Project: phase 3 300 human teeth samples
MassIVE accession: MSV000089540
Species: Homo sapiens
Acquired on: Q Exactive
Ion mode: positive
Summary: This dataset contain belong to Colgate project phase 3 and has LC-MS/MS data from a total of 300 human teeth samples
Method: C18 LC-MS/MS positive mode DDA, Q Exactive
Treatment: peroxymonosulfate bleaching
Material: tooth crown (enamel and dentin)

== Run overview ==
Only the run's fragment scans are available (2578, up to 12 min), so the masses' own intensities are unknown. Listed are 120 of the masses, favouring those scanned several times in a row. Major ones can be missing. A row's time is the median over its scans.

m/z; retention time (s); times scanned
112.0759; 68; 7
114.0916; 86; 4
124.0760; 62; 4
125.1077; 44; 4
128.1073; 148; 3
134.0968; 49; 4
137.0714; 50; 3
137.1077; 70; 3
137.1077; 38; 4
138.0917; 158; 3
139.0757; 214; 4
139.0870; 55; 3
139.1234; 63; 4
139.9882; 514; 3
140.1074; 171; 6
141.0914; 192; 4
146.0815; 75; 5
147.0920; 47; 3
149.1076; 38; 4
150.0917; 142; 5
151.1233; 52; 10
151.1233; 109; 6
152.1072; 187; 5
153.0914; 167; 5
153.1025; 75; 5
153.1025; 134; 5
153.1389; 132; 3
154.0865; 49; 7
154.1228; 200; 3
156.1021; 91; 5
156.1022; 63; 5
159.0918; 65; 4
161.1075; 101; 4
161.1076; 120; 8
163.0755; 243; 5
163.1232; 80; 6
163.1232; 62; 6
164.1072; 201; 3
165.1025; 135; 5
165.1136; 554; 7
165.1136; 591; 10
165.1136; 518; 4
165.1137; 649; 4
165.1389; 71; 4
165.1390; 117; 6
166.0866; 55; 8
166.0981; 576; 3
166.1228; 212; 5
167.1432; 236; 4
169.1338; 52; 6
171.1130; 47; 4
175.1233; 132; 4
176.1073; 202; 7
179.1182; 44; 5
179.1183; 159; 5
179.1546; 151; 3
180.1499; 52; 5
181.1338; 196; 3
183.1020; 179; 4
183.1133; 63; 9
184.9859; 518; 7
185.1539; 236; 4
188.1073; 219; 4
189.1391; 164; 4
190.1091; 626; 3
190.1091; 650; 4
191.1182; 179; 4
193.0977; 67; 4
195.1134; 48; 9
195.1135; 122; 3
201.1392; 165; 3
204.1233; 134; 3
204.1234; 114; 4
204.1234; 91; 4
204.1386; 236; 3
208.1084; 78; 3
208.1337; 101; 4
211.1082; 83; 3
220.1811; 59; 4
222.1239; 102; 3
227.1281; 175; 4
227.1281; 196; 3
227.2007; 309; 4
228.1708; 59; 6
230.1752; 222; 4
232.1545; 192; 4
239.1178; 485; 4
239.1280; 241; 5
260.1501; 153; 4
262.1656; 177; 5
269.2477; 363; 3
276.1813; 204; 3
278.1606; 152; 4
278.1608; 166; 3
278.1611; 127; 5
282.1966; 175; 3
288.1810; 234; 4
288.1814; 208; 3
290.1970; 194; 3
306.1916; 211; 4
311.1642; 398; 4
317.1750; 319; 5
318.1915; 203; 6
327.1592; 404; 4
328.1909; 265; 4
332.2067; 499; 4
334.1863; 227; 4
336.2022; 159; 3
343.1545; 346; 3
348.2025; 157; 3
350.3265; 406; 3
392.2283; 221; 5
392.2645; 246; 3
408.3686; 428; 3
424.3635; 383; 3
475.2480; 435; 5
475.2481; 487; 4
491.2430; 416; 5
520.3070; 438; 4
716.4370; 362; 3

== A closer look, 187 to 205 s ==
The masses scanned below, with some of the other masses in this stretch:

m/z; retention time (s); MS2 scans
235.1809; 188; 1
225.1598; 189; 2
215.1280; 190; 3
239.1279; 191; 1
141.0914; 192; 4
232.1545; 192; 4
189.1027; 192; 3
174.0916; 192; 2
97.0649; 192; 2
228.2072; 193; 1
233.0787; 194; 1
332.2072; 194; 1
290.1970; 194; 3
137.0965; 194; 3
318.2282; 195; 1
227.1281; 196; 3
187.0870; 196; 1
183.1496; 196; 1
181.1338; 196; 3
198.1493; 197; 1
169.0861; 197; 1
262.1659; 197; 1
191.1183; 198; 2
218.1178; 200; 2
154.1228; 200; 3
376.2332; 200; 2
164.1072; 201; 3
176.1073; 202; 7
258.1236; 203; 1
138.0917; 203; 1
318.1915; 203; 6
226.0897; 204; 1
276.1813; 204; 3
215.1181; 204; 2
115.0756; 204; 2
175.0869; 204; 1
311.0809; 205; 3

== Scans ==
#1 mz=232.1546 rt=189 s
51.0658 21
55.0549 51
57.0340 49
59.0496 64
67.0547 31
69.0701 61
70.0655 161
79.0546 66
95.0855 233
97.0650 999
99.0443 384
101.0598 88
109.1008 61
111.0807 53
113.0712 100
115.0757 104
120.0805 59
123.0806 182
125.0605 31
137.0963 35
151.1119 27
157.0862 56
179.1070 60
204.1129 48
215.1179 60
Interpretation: C11H22NO4+; most likely C11H18O4 as [M+NH4]+. No structure assigned. Estimated probability 0.93.
Peak formulas, by exact mass: m/z 55.0549 C4H7+ loss of C7H15NO4; m/z 57.0340 C3H5O+ loss of C8H17NO3; m/z 59.0496 C3H7O+ loss of C8H15NO3; m/z 69.0701 C5H9+ loss of C6H13NO4; m/z 79.0546 C6H7+; m/z 95.0855 C7H11+ loss of C4H11NO4; m/z 97.0650 C6H9O+ loss of C5H13NO3; m/z 99.0443 C5H7O2+ loss of C6H15NO2; m/z 101.0598 C5H9O2+ loss of C6H13NO2; m/z 109.1008 C8H13+ loss of C3H9NO4; m/z 111.0807 C7H11O+ loss of C4H11NO3; m/z 115.0757 C6H11O2+ loss of C5H11NO2; m/z 123.0806 C8H11O+; m/z 157.0862 C8H13O3+ loss of C3H9NO; m/z 179.1070 C11H15O2+ loss of 2 H2O + NH3

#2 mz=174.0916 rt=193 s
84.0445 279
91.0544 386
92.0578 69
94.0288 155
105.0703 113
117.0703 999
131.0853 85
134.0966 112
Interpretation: The ion is C11H12NO+. Estimated probability 0.98.
Peak formulas, by exact mass: m/z 84.0445 C4H6NO+ loss of C7H6; m/z 91.0544 C7H7+ loss of C4H5NO; m/z 94.0288 C5H4NO+ loss of C6H8; m/z 105.0703 C8H9+ loss of C3H3NO; m/z 117.0703 C9H9+ loss of C2H3NO; m/z 131.0853 C10H11+ loss of HNCO

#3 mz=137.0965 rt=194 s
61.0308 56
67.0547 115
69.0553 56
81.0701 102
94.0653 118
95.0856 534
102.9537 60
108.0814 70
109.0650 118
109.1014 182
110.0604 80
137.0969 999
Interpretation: The ion is C9H13O+. Estimated probability 1.00.
Structure candidates for C9H12O [M+H]+, most likely first: 4-Ethyl-2-methylphenol, CCc1ccc(O)c(C)c1: 5%; 2-Ethyl-6-methylphenol, CCc1cccc(C)c1O: 4%; Cc1ccc(C(C)O)cc1: 4%; 2-Ethyl-4-methylphenol, CCc1cc(C)ccc1O: 3%; none of these: 84%
Peak formulas, by exact mass: m/z 67.0547 C5H7+ loss of C4H6O; m/z 81.0701 C6H9+ loss of C3H4O; m/z 95.0856 C7H11+ loss of C2H2O; m/z 109.0650 C7H9O+ loss of C2H4; m/z 109.1014 C8H13+ loss of CO; m/z 137.0969 precursor

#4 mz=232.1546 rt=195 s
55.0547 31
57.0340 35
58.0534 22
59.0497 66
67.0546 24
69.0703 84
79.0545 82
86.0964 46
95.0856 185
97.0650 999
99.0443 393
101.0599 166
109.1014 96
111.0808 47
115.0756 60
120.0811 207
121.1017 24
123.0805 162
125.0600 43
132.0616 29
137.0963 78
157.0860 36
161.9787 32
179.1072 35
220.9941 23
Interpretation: The ion is C11H22NO4+. Estimated probability 1.00.
Peak formulas, by exact mass: m/z 59.0497 C3H7O+ loss of C8H15NO3; m/z 69.0703 C5H9+ loss of C6H13NO4; m/z 79.0545 C6H7+; m/z 95.0856 C7H11+ loss of C4H11NO4; m/z 97.0650 C6H9O+ loss of C5H13NO3; m/z 99.0443 C5H7O2+ loss of C6H15NO2; m/z 101.0599 C5H9O2+ loss of C6H13NO2; m/z 109.1014 C8H13+ loss of C3H9NO4; m/z 111.0808 C7H11O+ loss of C4H11NO3; m/z 115.0756 C6H11O2+ loss of C5H11NO2; m/z 123.0805 C8H11O+; m/z 125.0600 C7H9O2+; m/z 137.0963 C9H13O+

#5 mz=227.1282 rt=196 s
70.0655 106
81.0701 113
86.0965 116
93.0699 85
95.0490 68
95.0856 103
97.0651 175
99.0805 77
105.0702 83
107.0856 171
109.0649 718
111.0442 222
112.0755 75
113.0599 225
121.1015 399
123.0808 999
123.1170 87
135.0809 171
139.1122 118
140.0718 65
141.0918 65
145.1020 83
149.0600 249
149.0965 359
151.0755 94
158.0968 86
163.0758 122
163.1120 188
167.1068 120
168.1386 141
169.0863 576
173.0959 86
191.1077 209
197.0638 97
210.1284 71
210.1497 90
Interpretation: The ion is best explained as C12H19O4+.
Peak formulas, by exact mass: m/z 81.0701 C6H9+ loss of C6H10O4; m/z 93.0699 C7H9+ loss of C5H10O4; m/z 95.0490 C6H7O+ loss of C6H12O3; m/z 95.0856 C7H11+ loss of C5H8O4; m/z 97.0651 C6H9O+ loss of C6H10O3; m/z 99.0805 C6H11O+ loss of C6H8O3; m/z 105.0702 C8H9+ loss of C4H10O4; m/z 107.0856 C8H11+ loss of C4H8O4; m/z 109.0649 C7H9O+ loss of C5H10O3; m/z 111.0442 C6H7O2+ loss of C6H12O2; m/z 113.0599 C6H9O2+ loss of C6H10O2; m/z 121.1015 C9H13+ loss of C3H6O4; m/z 123.0808 C8H11O+ loss of C4H8O3; m/z 123.1170 C9H15+ loss of C3H4O4; m/z 135.0809 C9H11O+ loss of C3H8O3; m/z 139.1122 C9H15O+ loss of C3H4O3; m/z 141.0918 C8H13O2+ loss of C4H6O2; m/z 145.1020 C11H13+; m/z 149.0600 C9H9O2+; m/z 149.0965 C10H13O+ loss of C2H6O3; m/z 151.0755 C9H11O2+ loss of C3H8O2; m/z 163.0758 C10H11O2+; m/z 163.1120 C11H15O+ loss of CH2O2 + H2O; m/z 167.1068 C10H15O2+ loss of C2H4O2; m/z 169.0863 C9H13O3+ loss of C3H6O; m/z 173.0959 C12H13O+ loss of 3 H2O; m/z 191.1077 C12H15O2+ loss of 2 H2O

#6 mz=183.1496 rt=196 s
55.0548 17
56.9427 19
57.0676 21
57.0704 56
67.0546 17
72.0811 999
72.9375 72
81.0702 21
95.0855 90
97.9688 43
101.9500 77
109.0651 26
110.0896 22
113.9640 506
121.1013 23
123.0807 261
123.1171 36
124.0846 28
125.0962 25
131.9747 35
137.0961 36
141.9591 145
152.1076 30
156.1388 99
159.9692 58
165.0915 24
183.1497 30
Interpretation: C10H19N2O+; most likely C10H18N2O as [M+H]+. No structure assigned. Estimated probability 0.93.
Peak formulas, by exact mass: m/z 57.0704 C4H9+ loss of C6H10N2O; m/z 72.0811 C4H10N+ loss of C6H9NO; m/z 95.0855 C7H11+ loss of C3H8N2O; m/z 123.0807 C8H11O+ loss of C2H8N2; m/z 156.1388 C9H18NO+ loss of HCN; m/z 183.1497 precursor

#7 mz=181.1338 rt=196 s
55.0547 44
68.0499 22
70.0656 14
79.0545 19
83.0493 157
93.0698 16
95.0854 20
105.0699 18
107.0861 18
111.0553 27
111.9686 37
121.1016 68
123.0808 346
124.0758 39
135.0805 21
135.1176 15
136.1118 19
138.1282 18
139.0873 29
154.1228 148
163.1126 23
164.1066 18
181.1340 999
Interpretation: The ion is C10H17N2O+. Estimated probability 0.98.
Peak formulas, by exact mass: m/z 55.0547 C4H7+ loss of C6H10N2O; m/z 68.0499 C4H6N+ loss of C6H11NO; m/z 70.0656 C4H8N+ loss of C6H9NO; m/z 79.0545 C6H7+ loss of C4H10N2O; m/z 83.0493 C5H7O+ loss of C5H10N2; m/z 93.0698 C7H9+ loss of C3H8N2O; m/z 95.0854 C7H11+ loss of C3H6N2O; m/z 105.0699 C8H9+ loss of C2H8N2O; m/z 107.0861 C8H11+ loss of C2H6N2O; m/z 111.0553 C5H7N2O+ loss of C5H10; m/z 121.1016 C9H13+ loss of CH4N2O; m/z 123.0808 C8H11O+ loss of C2H6N2; m/z 124.0758 C7H10NO+ loss of C3H7N; m/z 135.0805 C9H11O+ loss of CH6N2; m/z 136.1118 C9H14N+ loss of CH3NO; m/z 138.1282 C9H16N+ loss of HNCO; m/z 139.0873 C7H11N2O+ loss of C3H6; m/z 154.1228 C9H16NO+ loss of HCN; m/z 164.1066 C10H14NO+ loss of NH3; m/z 181.1340 precursor

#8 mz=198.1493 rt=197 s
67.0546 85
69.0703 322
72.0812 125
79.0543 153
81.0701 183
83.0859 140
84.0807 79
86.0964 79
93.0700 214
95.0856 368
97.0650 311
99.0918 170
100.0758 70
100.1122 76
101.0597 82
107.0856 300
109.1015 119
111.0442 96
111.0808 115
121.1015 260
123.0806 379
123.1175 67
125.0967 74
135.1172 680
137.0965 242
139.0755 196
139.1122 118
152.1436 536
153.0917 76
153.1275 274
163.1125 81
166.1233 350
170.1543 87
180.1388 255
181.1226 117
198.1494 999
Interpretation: The ion is C11H20NO2+. Estimated probability 0.99.
Peak formulas, by exact mass: m/z 67.0546 C5H7+ loss of C6H13NO2; m/z 69.0703 C5H9+ loss of C6H11NO2; m/z 72.0812 C4H10N+ loss of C7H10O2; m/z 79.0543 C6H7+ loss of C5H13NO2; m/z 81.0701 C6H9+ loss of C5H11NO2; m/z 83.0859 C6H11+ loss of C5H9NO2; m/z 84.0807 C5H10N+ loss of C6H10O2; m/z 86.0964 C5H12N+ loss of C6H8O2; m/z 93.0700 C7H9+ loss of C4H11NO2; m/z 95.0856 C7H11+ loss of C4H9NO2; m/z 97.0650 C6H9O+ loss of C5H11NO; m/z 100.0758 C5H10NO+ loss of C6H10O; m/z 100.1122 C6H14N+ loss of C5H6O2; m/z 101.0597 C5H9O2+ loss of C6H11N; m/z 107.0856 C8H11+ loss of C3H9NO2; m/z 109.1015 C8H13+ loss of C3H7NO2; m/z 111.0442 C6H7O2+ loss of C5H13N; m/z 111.0808 C7H11O+ loss of C4H9NO; m/z 121.1015 C9H13+ loss of C2H7NO2; m/z 123.0806 C8H11O+ loss of C3H9NO; m/z 123.1175 C9H15+ loss of C2H5NO2; m/z 125.0967 C8H13O+ loss of C3H7NO; m/z 135.1172 C10H15+ loss of CH5NO2; m/z 137.0965 C9H13O+ loss of C2H7NO; m/z 139.0755 C8H11O2+ loss of C3H9N; m/z 139.1122 C9H15O+ loss of C2H5NO; m/z 152.1436 C10H18N+ loss of CH2O2; m/z 153.0917 C9H13O2+ loss of C2H7N; m/z 153.1275 C10H17O+ loss of CH3NO; m/z 163.1125 C11H15O+ loss of H2O + NH3; m/z 166.1233 C10H16NO+ loss of CH4O; m/z 170.1543 C10H20NO+ loss of CO; m/z 180.1388 C11H18NO+ loss of H2O; m/z 181.1226 C11H17O2+ loss of NH3; m/z 198.1494 precursor

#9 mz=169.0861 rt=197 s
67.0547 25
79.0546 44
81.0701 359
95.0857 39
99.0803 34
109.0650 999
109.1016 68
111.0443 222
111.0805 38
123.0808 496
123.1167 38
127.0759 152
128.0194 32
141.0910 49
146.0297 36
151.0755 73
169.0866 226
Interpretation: The ion is C9H13O3+. Estimated probability 1.00.
Peak formulas, by exact mass: m/z 79.0546 C6H7+ loss of C3H6O3; m/z 81.0701 C6H9+ loss of C3H4O3; m/z 109.0650 C7H9O+ loss of C2H4O2; m/z 111.0443 C6H7O2+ loss of C3H6O; m/z 123.0808 C8H11O+ loss of CH2O2; m/z 127.0759 C7H11O2+ loss of C2H2O; m/z 141.0910 C8H13O2+ loss of CO; m/z 151.0755 C9H11O2+ loss of H2O; m/z 169.0866 precursor

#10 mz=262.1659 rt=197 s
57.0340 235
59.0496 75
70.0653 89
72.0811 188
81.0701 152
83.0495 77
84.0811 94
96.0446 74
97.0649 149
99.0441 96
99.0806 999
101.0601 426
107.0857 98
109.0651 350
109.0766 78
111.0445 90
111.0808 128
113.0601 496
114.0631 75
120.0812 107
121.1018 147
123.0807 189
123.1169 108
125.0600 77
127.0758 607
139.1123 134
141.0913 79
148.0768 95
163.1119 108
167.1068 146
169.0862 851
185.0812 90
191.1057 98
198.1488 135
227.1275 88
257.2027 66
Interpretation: C12H24NO5+; most likely C12H20O5 as [M+NH4]+. No structure assigned. Estimated probability 0.94.
Peak formulas, by exact mass: m/z 57.0340 C3H5O+; m/z 59.0496 C3H7O+; m/z 81.0701 C6H9+ loss of C6H15NO5; m/z 83.0495 C5H7O+ loss of C7H17NO4; m/z 97.0649 C6H9O+ loss of C6H15NO4; m/z 99.0441 C5H7O2+ loss of C7H17NO3; m/z 99.0806 C6H11O+ loss of C6H13NO4; m/z 101.0601 C5H9O2+ loss of C7H15NO3; m/z 107.0857 C8H11+; m/z 109.0651 C7H9O+; m/z 111.0445 C6H7O2+; m/z 111.0808 C7H11O+ loss of C5H13NO4; m/z 113.0601 C6H9O2+ loss of C6H15NO3; m/z 121.1018 C9H13+; m/z 123.0807 C8H11O+; m/z 123.1169 C9H15+ loss of C3H9NO5; m/z 125.0600 C7H9O2+; m/z 127.0758 C7H11O2+ loss of C5H13NO3; m/z 139.1123 C9H15O+ loss of C3H9NO4; m/z 141.0913 C8H13O2+ loss of C4H11NO3; m/z 163.1119 C11H15O+; m/z 167.1068 C10H15O2+; m/z 169.0862 C9H13O3+; m/z 185.0812 C9H13O4+; m/z 198.1488 C11H20NO2+ loss of CH2O2 + H2O; m/z 227.1275 C12H19O4+ loss of H2O + NH3

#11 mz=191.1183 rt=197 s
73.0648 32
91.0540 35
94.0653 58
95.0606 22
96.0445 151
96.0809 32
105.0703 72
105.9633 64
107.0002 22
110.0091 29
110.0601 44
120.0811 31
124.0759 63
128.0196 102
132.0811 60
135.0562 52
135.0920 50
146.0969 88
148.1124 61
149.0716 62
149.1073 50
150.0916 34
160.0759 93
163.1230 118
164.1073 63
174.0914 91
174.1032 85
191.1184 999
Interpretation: The ion is C11H15N2O+. Estimated probability 0.98.
Peak formulas, by exact mass: m/z 73.0648 C4H9O+ loss of C7H6N2; m/z 91.0540 C7H7+ loss of C4H8N2O; m/z 94.0653 C6H8N+ loss of C5H7NO; m/z 95.0606 C5H7N2+ loss of C6H8O; m/z 96.0445 C5H6NO+ loss of C6H9N; m/z 96.0809 C6H10N+ loss of C5H5NO; m/z 105.0703 C8H9+ loss of C3H6N2O; m/z 110.0601 C6H8NO+ loss of C5H7N; m/z 120.0811 C8H10N+ loss of C3H5NO; m/z 124.0759 C7H10NO+ loss of C4H5N; m/z 132.0811 C9H10N+ loss of C2H5NO; m/z 135.0562 C7H7N2O+ loss of C4H8; m/z 135.0920 C8H11N2+ loss of C3H4O; m/z 146.0969 C10H12N+ loss of CH3NO; m/z 148.1124 C10H14N+ loss of HNCO; m/z 149.0716 C8H9N2O+ loss of C3H6; m/z 149.1073 C9H13N2+ loss of C2H2O; m/z 150.0916 C9H12NO+ loss of C2H3N; m/z 160.0759 C10H10NO+ loss of CH5N; m/z 163.1230 C10H15N2+ loss of CO; m/z 164.1073 C10H14NO+ loss of HCN; m/z 174.0914 C11H12NO+ loss of NH3; m/z 191.1184 precursor

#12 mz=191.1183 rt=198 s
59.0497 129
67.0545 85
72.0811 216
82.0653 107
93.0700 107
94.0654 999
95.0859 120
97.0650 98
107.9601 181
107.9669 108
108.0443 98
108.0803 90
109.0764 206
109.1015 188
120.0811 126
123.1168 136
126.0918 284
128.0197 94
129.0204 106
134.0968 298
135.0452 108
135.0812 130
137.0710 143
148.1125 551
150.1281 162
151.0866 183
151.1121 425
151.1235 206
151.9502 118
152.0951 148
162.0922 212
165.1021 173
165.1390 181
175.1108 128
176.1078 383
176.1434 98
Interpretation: Ion formula probably C11H15N2O+. Estimated probability 0.52.
Peak formulas, by exact mass: m/z 59.0497 C3H7O+ loss of C8H8N2; m/z 67.0545 C5H7+ loss of C6H8N2O; m/z 72.0811 C4H10N+ loss of C7H5NO; m/z 82.0653 C5H8N+ loss of C6H7NO; m/z 93.0700 C7H9+ loss of C4H6N2O; m/z 94.0654 C6H8N+ loss of C5H7NO; m/z 95.0859 C7H11+ loss of C4H4N2O; m/z 97.0650 C6H9O+ loss of C5H6N2; m/z 108.0443 C6H6NO+ loss of C5H9N; m/z 108.0803 C7H10N+ loss of C4H5NO; m/z 109.0764 C6H9N2+ loss of C5H6O; m/z 109.1015 C8H13+ loss of C3H2N2O; m/z 120.0811 C8H10N+ loss of C3H5NO; m/z 123.1168 C9H15+ loss of C2N2O; m/z 126.0918 C7H12NO+ loss of C4H3N; m/z 134.0968 C9H12N+ loss of C2H3NO; m/z 135.0812 C9H11O+ loss of C2H4N2; m/z 137.0710 C7H9N2O+ loss of C4H6; m/z 148.1125 C10H14N+ loss of HNCO; m/z 151.0866 C8H11N2O+ loss of C3H4; m/z 151.1121 C10H15O+ loss of CN2; m/z 152.0951 C8H12N2O+•; m/z 162.0922 C10H12NO+ loss of CH3N; m/z 165.1021 C9H13N2O+ loss of C2H2

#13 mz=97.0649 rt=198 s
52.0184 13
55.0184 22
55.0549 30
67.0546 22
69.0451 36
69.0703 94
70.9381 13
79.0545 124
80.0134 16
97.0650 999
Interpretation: The ion is C6H9O+. Estimated probability 1.00.
Peak formulas, by exact mass: m/z 55.0184 C3H3O+ loss of C3H6; m/z 55.0549 C4H7+ loss of C2H2O; m/z 67.0546 C5H7+ loss of CH2O; m/z 69.0703 C5H9+ loss of CO; m/z 79.0545 C6H7+ loss of H2O; m/z 97.0650 precursor

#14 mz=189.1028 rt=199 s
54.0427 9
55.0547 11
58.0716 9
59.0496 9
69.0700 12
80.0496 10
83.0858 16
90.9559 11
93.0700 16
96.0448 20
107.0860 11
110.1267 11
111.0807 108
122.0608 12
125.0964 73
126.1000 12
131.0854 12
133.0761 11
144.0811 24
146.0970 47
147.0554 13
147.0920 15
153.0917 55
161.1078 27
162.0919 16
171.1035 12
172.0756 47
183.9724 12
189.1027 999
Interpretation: The ion is C11H13N2O+. Estimated probability 0.92.
Peak formulas, by exact mass: m/z 55.0547 C4H7+ loss of C7H6N2O; m/z 59.0496 C3H7O+ loss of C8H6N2; m/z 69.0700 C5H9+ loss of C6H4N2O; m/z 80.0496 C5H6N+ loss of C6H7NO; m/z 93.0700 C7H9+ loss of C4H4N2O; m/z 96.0448 C5H6NO+ loss of C6H7N; m/z 107.0860 C8H11+ loss of C3H2N2O; m/z 111.0807 C7H11O+ loss of C4H2N2; m/z 122.0608 C7H8NO+ loss of C4H5N; m/z 131.0854 C10H11+ loss of CH2N2O; m/z 133.0761 C8H9N2+ loss of C3H4O; m/z 144.0811 C10H10N+ loss of CH3NO; m/z 146.0970 C10H12N+ loss of HNCO; m/z 147.0554 C8H7N2O+ loss of C3H6; m/z 147.0920 C9H11N2+ loss of C2H2O; m/z 161.1078 C10H13N2+ loss of CO; m/z 162.0919 C10H12NO+ loss of HCN; m/z 172.0756 C11H10NO+ loss of NH3; m/z 189.1027 precursor

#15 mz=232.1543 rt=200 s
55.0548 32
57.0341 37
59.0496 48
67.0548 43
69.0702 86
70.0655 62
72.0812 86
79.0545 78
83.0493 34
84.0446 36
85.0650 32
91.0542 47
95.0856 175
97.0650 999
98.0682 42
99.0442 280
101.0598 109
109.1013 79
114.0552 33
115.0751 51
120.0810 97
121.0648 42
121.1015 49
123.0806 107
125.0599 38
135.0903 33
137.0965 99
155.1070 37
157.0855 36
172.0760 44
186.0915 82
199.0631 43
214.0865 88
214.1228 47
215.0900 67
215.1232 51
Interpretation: C11H22NO4+; most likely C11H18O4 as [M+NH4]+. No structure assigned. Estimated probability 0.95.
Peak formulas, by exact mass: m/z 59.0496 C3H7O+ loss of C8H15NO3; m/z 67.0548 C5H7+ loss of C6H15NO4; m/z 69.0702 C5H9+ loss of C6H13NO4; m/z 79.0545 C6H7+; m/z 91.0542 C7H7+; m/z 95.0856 C7H11+ loss of C4H11NO4; m/z 97.0650 C6H9O+ loss of C5H13NO3; m/z 99.0442 C5H7O2+ loss of C6H15NO2; m/z 101.0598 C5H9O2+ loss of C6H13NO2; m/z 109.1013 C8H13+ loss of C3H9NO4; m/z 115.0751 C6H11O2+ loss of C5H11NO2; m/z 121.0648 C8H9O+; m/z 121.1015 C9H13+; m/z 123.0806 C8H11O+; m/z 137.0965 C9H13O+

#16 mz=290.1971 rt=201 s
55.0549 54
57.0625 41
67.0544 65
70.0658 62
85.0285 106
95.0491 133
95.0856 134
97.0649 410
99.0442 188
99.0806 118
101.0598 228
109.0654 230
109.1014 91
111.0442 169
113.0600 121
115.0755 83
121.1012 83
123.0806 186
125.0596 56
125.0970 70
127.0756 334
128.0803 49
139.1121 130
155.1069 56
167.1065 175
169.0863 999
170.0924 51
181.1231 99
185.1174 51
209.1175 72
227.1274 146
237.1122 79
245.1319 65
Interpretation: C14H28NO5+; most likely C14H24O5 as [M+NH4]+. No structure assigned. Estimated probability 0.89.
Peak formulas, by exact mass: m/z 55.0549 C4H7+; m/z 67.0544 C5H7+; m/z 85.0285 C4H5O2+; m/z 95.0491 C6H7O+; m/z 95.0856 C7H11+ loss of C7H17NO5; m/z 97.0649 C6H9O+ loss of C8H19NO4; m/z 99.0442 C5H7O2+ loss of C9H21NO3; m/z 99.0806 C6H11O+ loss of C8H17NO4; m/z 101.0598 C5H9O2+ loss of C9H19NO3; m/z 109.0654 C7H9O+; m/z 109.1014 C8H13+ loss of C6H15NO5; m/z 111.0442 C6H7O2+; m/z 113.0600 C6H9O2+ loss of C8H19NO3; m/z 115.0755 C6H11O2+ loss of C8H17NO3; m/z 121.1012 C9H13+; m/z 123.0806 C8H11O+; m/z 125.0596 C7H9O2+; m/z 125.0970 C8H13O+ loss of C6H15NO4; m/z 127.0756 C7H11O2+ loss of C7H17NO3; m/z 139.1121 C9H15O+ loss of C5H13NO4; m/z 155.1069 C9H15O2+ loss of C5H13NO3; m/z 181.1231 C11H17O2+; m/z 185.1174 C10H17O3+ loss of C4H11NO2; m/z 209.1175 C12H17O3+; m/z 227.1274 C12H19O4+

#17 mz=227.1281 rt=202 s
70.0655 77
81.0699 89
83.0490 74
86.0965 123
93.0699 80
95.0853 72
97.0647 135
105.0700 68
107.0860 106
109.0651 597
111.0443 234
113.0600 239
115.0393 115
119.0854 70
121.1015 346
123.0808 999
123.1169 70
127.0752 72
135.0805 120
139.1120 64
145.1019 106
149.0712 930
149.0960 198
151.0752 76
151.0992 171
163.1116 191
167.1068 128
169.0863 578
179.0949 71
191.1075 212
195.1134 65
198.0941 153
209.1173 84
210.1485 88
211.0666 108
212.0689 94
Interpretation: Appears at about the same time as scan 10, and the two masses fit one molecule, C12H20O5, as [M+NH4]+ there and [M+H-H2O]+ here. From this scan alone: Neutral losses: 2 H2O to 191.1075, C2H4O2 to 167.1068, CH2O2 + H2O to 163.1116. Low-mass fragments fit 149.0960 C10H13O+, 139.1120 C9H15O+, 135.0805 C9H11O+, 127.0752 C7H11O2+, 123.1169 C9H15+, 123.0808 C8H11O+, 121.1015 C9H13+, 119.0854 C9H11+, 115.0393 C5H7O3+, 113.0600 C6H9O2+, 111.0443 C6H7O2+, 109.0651 C7H9O+, 107.0860 C8H11+, 105.0700 C8H9+, 97.0647 C6H9O+, 95.0853 C7H11+, 93.0699 C7H9+, 86.0965 C5H12N+, 83.0490 C5H7O+, 81.0699 C6H9+, 70.0655 C4H8N+.

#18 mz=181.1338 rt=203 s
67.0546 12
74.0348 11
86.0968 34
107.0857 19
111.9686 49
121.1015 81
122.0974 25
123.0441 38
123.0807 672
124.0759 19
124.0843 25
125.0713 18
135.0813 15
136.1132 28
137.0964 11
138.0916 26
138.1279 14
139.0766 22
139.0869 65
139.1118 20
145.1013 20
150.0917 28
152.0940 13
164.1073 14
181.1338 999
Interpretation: The ion is C10H17N2O+. Estimated probability 0.99.
Peak formulas, by exact mass: m/z 86.0968 C5H12N+ loss of C5H5NO; m/z 121.1015 C9H13+ loss of CH4N2O; m/z 123.0807 C8H11O+ loss of C2H6N2; m/z 136.1132 C9H14N+ loss of CH3NO; m/z 139.0869 C7H11N2O+ loss of C3H6; m/z 150.0917 C9H12NO+ loss of CH5N; m/z 181.1338 precursor

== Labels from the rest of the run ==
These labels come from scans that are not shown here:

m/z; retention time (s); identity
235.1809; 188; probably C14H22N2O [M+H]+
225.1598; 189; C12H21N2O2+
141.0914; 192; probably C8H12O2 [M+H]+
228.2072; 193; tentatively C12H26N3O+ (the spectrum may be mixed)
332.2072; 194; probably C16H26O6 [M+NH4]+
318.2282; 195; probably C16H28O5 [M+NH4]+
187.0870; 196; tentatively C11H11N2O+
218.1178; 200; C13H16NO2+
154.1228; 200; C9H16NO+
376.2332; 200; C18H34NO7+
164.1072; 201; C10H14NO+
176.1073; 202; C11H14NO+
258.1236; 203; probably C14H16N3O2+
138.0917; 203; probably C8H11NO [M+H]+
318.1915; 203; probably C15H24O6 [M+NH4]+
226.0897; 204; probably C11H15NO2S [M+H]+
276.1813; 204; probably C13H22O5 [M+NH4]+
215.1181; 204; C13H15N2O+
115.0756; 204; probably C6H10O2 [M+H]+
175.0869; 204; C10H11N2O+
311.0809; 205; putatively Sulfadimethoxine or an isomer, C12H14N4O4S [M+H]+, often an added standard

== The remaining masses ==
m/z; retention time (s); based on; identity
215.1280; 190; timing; probably [M+H]+ of the molecule that gives 232.1545 (C11H18O4)
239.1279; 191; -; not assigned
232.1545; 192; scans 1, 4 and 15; probably C11H18O4 [M+NH4]+
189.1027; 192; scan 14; C11H13N2O+
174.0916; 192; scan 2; C11H12NO+
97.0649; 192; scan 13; C6H9O+
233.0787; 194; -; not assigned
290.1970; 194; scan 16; probably C14H24O5 [M+NH4]+
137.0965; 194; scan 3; C9H13O+
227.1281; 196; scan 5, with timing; probably [M+H-H2O]+ of the molecule that gives 262.1659 (C12H20O5)
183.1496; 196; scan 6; probably C10H18N2O [M+H]+
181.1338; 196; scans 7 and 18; C10H17N2O+
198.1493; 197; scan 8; C11H20NO2+
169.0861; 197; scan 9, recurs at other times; C9H13O3+ (perhaps background, or a peak's tail)
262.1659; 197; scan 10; probably C12H20O5 [M+NH4]+
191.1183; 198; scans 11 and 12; C11H15N2O+

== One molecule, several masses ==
- At 192 s, 2 masses probably come from one molecule, C11H18O4: 232.1545 [M+NH4]+ and 215.1280 [M+H]+.
- At 197 s, 2 masses probably come from one molecule, C12H20O5: 262.1659 [M+NH4]+ and 227.1281 [M+H-H2O]+.